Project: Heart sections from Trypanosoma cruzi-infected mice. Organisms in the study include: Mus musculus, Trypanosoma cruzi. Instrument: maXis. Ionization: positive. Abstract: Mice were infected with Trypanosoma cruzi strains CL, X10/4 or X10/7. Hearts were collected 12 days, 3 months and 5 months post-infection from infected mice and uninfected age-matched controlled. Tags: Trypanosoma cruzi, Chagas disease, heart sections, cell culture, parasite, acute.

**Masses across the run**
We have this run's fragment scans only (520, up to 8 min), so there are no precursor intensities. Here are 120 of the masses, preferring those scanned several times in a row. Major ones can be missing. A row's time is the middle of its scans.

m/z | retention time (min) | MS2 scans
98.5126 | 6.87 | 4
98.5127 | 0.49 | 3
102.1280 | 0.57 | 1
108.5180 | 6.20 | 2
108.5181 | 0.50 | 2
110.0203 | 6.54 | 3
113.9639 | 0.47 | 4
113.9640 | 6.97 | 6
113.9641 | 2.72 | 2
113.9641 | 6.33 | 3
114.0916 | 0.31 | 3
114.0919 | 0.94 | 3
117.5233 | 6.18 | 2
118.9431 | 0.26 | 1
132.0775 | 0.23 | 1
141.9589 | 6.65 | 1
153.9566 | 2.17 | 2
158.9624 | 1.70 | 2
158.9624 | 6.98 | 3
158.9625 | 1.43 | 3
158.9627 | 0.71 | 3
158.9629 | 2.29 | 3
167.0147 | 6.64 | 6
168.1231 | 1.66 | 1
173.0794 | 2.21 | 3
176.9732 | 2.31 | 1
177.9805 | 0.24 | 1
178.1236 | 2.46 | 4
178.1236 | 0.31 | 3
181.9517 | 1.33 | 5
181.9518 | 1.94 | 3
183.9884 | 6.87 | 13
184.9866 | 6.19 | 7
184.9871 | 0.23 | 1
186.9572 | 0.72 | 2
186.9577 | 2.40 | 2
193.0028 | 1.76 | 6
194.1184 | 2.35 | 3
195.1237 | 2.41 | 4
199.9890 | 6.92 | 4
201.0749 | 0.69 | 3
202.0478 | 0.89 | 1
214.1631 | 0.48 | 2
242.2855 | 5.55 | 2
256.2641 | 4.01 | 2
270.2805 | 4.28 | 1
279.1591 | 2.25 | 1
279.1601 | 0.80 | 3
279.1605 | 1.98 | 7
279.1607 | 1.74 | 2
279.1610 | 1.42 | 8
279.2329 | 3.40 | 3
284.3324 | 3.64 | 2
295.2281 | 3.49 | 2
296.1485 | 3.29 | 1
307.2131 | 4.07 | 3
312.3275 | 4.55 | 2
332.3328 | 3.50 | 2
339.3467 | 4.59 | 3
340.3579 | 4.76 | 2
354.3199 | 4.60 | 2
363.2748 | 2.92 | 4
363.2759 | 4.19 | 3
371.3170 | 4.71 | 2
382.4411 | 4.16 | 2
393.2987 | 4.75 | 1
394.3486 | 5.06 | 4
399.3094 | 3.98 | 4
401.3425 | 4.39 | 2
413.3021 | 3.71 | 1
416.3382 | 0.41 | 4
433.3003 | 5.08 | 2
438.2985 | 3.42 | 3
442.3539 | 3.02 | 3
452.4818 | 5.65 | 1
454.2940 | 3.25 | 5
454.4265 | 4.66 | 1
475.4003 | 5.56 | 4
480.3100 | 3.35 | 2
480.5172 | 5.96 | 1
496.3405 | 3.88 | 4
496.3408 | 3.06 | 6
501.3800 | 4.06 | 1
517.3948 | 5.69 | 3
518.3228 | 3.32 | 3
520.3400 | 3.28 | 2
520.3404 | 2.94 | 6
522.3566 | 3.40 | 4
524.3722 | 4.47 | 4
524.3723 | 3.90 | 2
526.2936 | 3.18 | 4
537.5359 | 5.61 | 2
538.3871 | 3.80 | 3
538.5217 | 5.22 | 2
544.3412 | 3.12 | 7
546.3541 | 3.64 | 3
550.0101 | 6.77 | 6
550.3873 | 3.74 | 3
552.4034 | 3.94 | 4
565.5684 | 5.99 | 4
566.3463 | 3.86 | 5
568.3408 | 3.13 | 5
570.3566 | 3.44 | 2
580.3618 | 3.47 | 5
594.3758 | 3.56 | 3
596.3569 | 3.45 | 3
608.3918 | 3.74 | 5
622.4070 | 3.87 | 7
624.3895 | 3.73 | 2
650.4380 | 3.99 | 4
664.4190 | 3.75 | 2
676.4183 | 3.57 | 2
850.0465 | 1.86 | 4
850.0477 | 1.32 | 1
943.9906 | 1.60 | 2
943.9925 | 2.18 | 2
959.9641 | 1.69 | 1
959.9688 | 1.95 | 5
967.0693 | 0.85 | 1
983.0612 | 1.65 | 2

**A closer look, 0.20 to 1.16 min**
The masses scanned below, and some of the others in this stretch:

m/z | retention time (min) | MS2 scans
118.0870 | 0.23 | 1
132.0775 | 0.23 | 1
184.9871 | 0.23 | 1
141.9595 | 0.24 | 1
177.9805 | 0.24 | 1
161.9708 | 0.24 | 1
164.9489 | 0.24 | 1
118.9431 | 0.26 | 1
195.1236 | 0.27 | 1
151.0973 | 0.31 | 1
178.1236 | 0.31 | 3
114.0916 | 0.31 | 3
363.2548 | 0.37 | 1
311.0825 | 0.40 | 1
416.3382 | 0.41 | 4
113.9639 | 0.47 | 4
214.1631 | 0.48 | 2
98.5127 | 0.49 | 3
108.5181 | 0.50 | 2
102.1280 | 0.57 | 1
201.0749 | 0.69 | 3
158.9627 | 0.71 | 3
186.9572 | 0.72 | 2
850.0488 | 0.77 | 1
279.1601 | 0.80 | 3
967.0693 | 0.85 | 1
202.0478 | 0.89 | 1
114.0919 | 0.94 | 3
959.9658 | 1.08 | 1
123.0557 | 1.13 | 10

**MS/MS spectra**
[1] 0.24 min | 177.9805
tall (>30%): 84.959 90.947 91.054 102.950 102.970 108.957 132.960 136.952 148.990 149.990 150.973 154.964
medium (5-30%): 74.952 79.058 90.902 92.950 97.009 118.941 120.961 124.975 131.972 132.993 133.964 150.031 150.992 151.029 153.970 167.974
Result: Neutral losses: CH3NO to 132.960, C2H5NO2 to 102.950. No confident formula. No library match.

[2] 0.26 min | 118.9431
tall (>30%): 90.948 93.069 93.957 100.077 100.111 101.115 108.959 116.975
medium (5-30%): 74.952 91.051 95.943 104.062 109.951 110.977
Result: Neutral losses: CO to 90.948. No confident formula. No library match.

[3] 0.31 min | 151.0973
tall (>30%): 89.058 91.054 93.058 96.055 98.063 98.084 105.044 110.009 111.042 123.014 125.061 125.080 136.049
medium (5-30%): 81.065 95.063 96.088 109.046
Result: Tentative composition C7H11N4+. This ion alone may not settle the call. Some main peaks are unassigned, so the spectrum may be mixed.

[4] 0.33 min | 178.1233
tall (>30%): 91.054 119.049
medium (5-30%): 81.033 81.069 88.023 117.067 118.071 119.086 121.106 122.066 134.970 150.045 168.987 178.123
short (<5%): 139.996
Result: Composition C11H16NO+; not identified further. Estimated probability 0.99.
Peaks:
81.033 C5H5O+ loss of C6H11N
81.069 C6H9+ loss of C5H7NO
91.054 C7H7+ loss of C4H9NO
119.049 C8H7O+ loss of C3H9N
119.086 C9H11+ loss of C2H5NO
178.123 C11H16NO+ (precursor)

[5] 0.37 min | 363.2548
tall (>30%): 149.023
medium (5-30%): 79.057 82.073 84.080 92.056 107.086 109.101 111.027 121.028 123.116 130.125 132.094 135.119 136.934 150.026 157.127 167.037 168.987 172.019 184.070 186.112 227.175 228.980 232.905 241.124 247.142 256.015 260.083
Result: Tentative composition C22H35O4+. Estimated probability 0.84.
Peaks:
107.086 C8H11+
109.101 C8H13+
121.028 C7H5O2+
123.116 C9H15+
149.023 C8H5O3+
Candidates for C22H34O4 [M+H]+, with the chance of each:
Diheptyl phthalate, CCCCCCCOC(=O)c1ccccc1C(=O)OCCCCCCC 0.28
Diisoheptyl phthalate, CC(C)CCCCOC(=O)c1ccccc1C(=O)OCCCCC(C)C 0.07
other 0.65

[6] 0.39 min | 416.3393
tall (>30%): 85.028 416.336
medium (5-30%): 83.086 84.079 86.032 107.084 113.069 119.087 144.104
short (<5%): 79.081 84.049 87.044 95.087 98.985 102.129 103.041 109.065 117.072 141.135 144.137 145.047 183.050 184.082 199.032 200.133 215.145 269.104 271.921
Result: CAR 16:0;O, C23H45NO5, [M+H]+; acylcarnitine by its class-specific fragments.
Peaks:
83.086 C6H11+
84.079 C5H10N+
85.028 C4H5O2+
95.087 C7H11+
119.087 C9H11+
144.104 C7H14NO2+
416.336 C23H46NO5+ (precursor)

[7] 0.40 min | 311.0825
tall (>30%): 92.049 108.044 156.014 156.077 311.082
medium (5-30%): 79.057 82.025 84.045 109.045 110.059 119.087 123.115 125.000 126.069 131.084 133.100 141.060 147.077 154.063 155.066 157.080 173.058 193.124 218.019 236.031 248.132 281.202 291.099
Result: Likely Sulfadimethoxine, COc1cc(NS(=O)(=O)c2ccc(N)cc2)nc(OC)n1 (C12H14N4O4S, [M+H]+). Estimated probability 0.78. Likely class: Benzene and substituted derivatives.
Peaks:
84.045 C4H6NO+
92.049 C6H6N+ from *c1ccc(N)cc1
108.044 C6H6NO+
131.084 C10H11+
133.100 C10H13+
147.077 C5H11N2O3+
156.077 C6H10N3O2+ from *Nc1cc(OC)nc(OC)n1
311.082 C12H15N4O4S+ (precursor)
Candidates for C12H14N4O4S [M+H]+, with the chance of each:
Sulfadimethoxine, COc1cc(NS(=O)(=O)c2ccc(N)cc2)nc(OC)n1 0.78
sulphamoprine, COc1cc(OC)nc(NS(=O)(=O)c2ccc(N)cc2)n1 0.09
Sulfadoxine, COc1ncnc(NS(=O)(=O)c2ccc(N)cc2)c1OC 0.06
other 0.07

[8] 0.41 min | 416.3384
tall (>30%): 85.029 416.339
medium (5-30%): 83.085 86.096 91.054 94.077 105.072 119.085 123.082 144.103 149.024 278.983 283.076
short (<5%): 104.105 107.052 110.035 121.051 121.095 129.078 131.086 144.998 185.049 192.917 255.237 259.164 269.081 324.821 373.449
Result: [M+H]+ of CAR 16:0;O, C23H45NO5 (rule-based lipid annotation).
Peaks:
83.085 C6H11+
85.029 C4H5O2+
86.096 C5H12N+
91.054 C7H7+
105.072 C8H9+
119.085 C9H11+
121.051 C4H9O4+
123.082 C8H11O+
131.086 C10H11+
144.103 C7H14NO2+
416.339 C23H46NO5+ (precursor)

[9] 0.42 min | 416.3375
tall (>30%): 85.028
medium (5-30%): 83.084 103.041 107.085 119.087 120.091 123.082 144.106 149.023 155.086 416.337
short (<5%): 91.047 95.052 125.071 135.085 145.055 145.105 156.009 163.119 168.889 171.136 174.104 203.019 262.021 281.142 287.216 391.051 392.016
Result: Tentative composition C23H46NO5+. Estimated probability 0.52.
Peaks:
83.084 C6H11+
85.028 C4H5O2+
103.041 C4H7O3+
107.085 C8H11+
119.087 C9H11+
155.086 C12H11+
416.337 C23H46NO5+ (precursor)

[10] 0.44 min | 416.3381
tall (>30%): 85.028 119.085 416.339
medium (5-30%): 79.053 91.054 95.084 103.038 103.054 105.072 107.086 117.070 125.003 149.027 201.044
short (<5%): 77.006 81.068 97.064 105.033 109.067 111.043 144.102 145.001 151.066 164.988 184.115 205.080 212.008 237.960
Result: Level 3: CAR 16:0;O | C23H45NO5 | [M+H]+.
Peaks:
79.053 C6H7+
85.028 C4H5O2+
91.054 C7H7+
95.084 C7H11+
103.038 C4H7O3+
103.054 C8H7+
107.086 C8H11+
111.043 C6H7O2+
117.070 C9H9+
119.085 C9H11+
416.339 C23H46NO5+ (precursor)

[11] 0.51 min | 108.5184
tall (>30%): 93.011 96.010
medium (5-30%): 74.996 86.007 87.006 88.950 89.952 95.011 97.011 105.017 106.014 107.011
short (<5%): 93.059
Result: No confident formula. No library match.

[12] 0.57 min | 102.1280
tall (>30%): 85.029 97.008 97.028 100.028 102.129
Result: Tentative composition C6H16N+. Some main peaks are unassigned, so the spectrum may be mixed.

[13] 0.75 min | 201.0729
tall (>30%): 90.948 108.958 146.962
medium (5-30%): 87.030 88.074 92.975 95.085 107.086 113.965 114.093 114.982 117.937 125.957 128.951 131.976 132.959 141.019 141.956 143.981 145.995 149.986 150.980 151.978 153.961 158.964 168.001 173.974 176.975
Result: No confident formula. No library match.

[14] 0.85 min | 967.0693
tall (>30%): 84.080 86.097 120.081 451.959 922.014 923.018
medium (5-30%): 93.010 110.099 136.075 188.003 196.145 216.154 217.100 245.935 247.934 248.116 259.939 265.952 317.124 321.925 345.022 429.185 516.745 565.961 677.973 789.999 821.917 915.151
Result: Neutral losses: C2H7N to 922.014. Fragments with one fitting formula: 86.097 C5H12N+, 84.080 C5H10N+. No confident formula. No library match.

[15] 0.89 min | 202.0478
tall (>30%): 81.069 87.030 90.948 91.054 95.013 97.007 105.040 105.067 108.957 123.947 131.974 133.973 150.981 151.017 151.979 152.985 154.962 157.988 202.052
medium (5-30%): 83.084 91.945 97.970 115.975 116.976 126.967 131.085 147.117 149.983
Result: Fragments with one fitting formula: 95.013 C5H3O2+. No confident formula. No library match.

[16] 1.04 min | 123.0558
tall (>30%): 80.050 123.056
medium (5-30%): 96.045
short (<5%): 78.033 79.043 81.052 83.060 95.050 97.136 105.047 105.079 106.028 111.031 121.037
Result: Best structure, with high confidence: Nicotinamide, NC(=O)c1cccnc1 (C6H6N2O, [M+H]+). Estimated probability 0.91. Likely class: Pyridines and derivatives.
Peaks:
78.033 C5H4N+ loss of CH3NO
80.050 C5H6N+ loss of HNCO
96.045 C5H6NO+ loss of HCN
123.056 C6H7N2O+ (precursor)
Candidates for C6H6N2O [M+H]+, with the chance of each:
Nicotinamide, NC(=O)c1cccnc1 0.91
other 0.09

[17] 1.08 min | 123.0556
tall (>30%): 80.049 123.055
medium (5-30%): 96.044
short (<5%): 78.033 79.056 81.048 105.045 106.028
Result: Likely Nicotinamide, NC(=O)c1cccnc1 (C6H6N2O, [M+H]+). Estimated probability 0.90. Likely class: Pyridines and derivatives.
Peaks:
78.033 C5H4N+ loss of CH3NO
80.049 C5H6N+ loss of HNCO
96.044 C5H6NO+ loss of HCN
106.028 C6H4NO+ loss of NH3
123.055 C6H7N2O+ (precursor)
Candidates for C6H6N2O [M+H]+, with the chance of each:
Nicotinamide, NC(=O)c1cccnc1 0.90
other 0.10

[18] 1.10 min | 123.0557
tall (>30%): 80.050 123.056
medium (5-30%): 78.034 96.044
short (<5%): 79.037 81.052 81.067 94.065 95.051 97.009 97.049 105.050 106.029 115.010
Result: Best structure, with high confidence: Nicotinamide, NC(=O)c1cccnc1 (C6H6N2O, [M+H]+). Estimated probability 0.91. Likely class: Pyridines and derivatives.
Peaks:
78.034 C5H4N+ loss of CH3NO
80.050 C5H6N+ loss of HNCO
96.044 C5H6NO+ loss of HCN
106.029 C6H4NO+ loss of NH3
123.056 C6H7N2O+ (precursor)
Candidates for C6H6N2O [M+H]+, with the chance of each:
Nicotinamide, NC(=O)c1cccnc1 0.91
other 0.09

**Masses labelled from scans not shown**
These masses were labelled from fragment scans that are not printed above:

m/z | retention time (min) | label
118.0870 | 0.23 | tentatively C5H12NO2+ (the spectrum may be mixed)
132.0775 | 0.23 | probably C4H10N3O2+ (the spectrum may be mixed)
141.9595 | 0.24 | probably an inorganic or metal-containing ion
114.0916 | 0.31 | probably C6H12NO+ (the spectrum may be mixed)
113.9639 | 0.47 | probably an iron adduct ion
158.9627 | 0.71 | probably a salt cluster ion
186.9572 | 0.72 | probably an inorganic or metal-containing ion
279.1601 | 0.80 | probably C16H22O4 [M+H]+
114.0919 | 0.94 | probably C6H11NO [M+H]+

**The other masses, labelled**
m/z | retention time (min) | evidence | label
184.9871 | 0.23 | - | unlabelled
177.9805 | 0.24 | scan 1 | unlabelled
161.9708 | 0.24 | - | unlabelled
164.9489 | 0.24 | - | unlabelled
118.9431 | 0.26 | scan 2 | unlabelled
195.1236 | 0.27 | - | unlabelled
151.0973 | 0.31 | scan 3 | tentatively C7H11N4+ (the spectrum may be mixed)
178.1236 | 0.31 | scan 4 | C11H16NO+
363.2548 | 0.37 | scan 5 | tentatively C22H35O4+
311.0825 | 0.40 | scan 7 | likely Sulfadimethoxine, C12H14N4O4S [M+H]+, often an added standard
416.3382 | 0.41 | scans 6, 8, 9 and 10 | CAR 16:0;O, C23H45NO5 [M+H]+
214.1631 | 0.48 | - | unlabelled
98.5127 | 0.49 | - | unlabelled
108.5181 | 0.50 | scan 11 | unlabelled
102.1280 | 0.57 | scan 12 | tentatively C6H16N+ (the spectrum may be mixed)
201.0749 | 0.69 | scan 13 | unlabelled
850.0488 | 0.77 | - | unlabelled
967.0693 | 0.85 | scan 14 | unlabelled
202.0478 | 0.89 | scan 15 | unlabelled
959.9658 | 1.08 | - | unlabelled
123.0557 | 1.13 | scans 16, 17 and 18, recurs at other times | Nicotinamide, C6H6N2O [M+H]+ (perhaps background, or a peak's tail)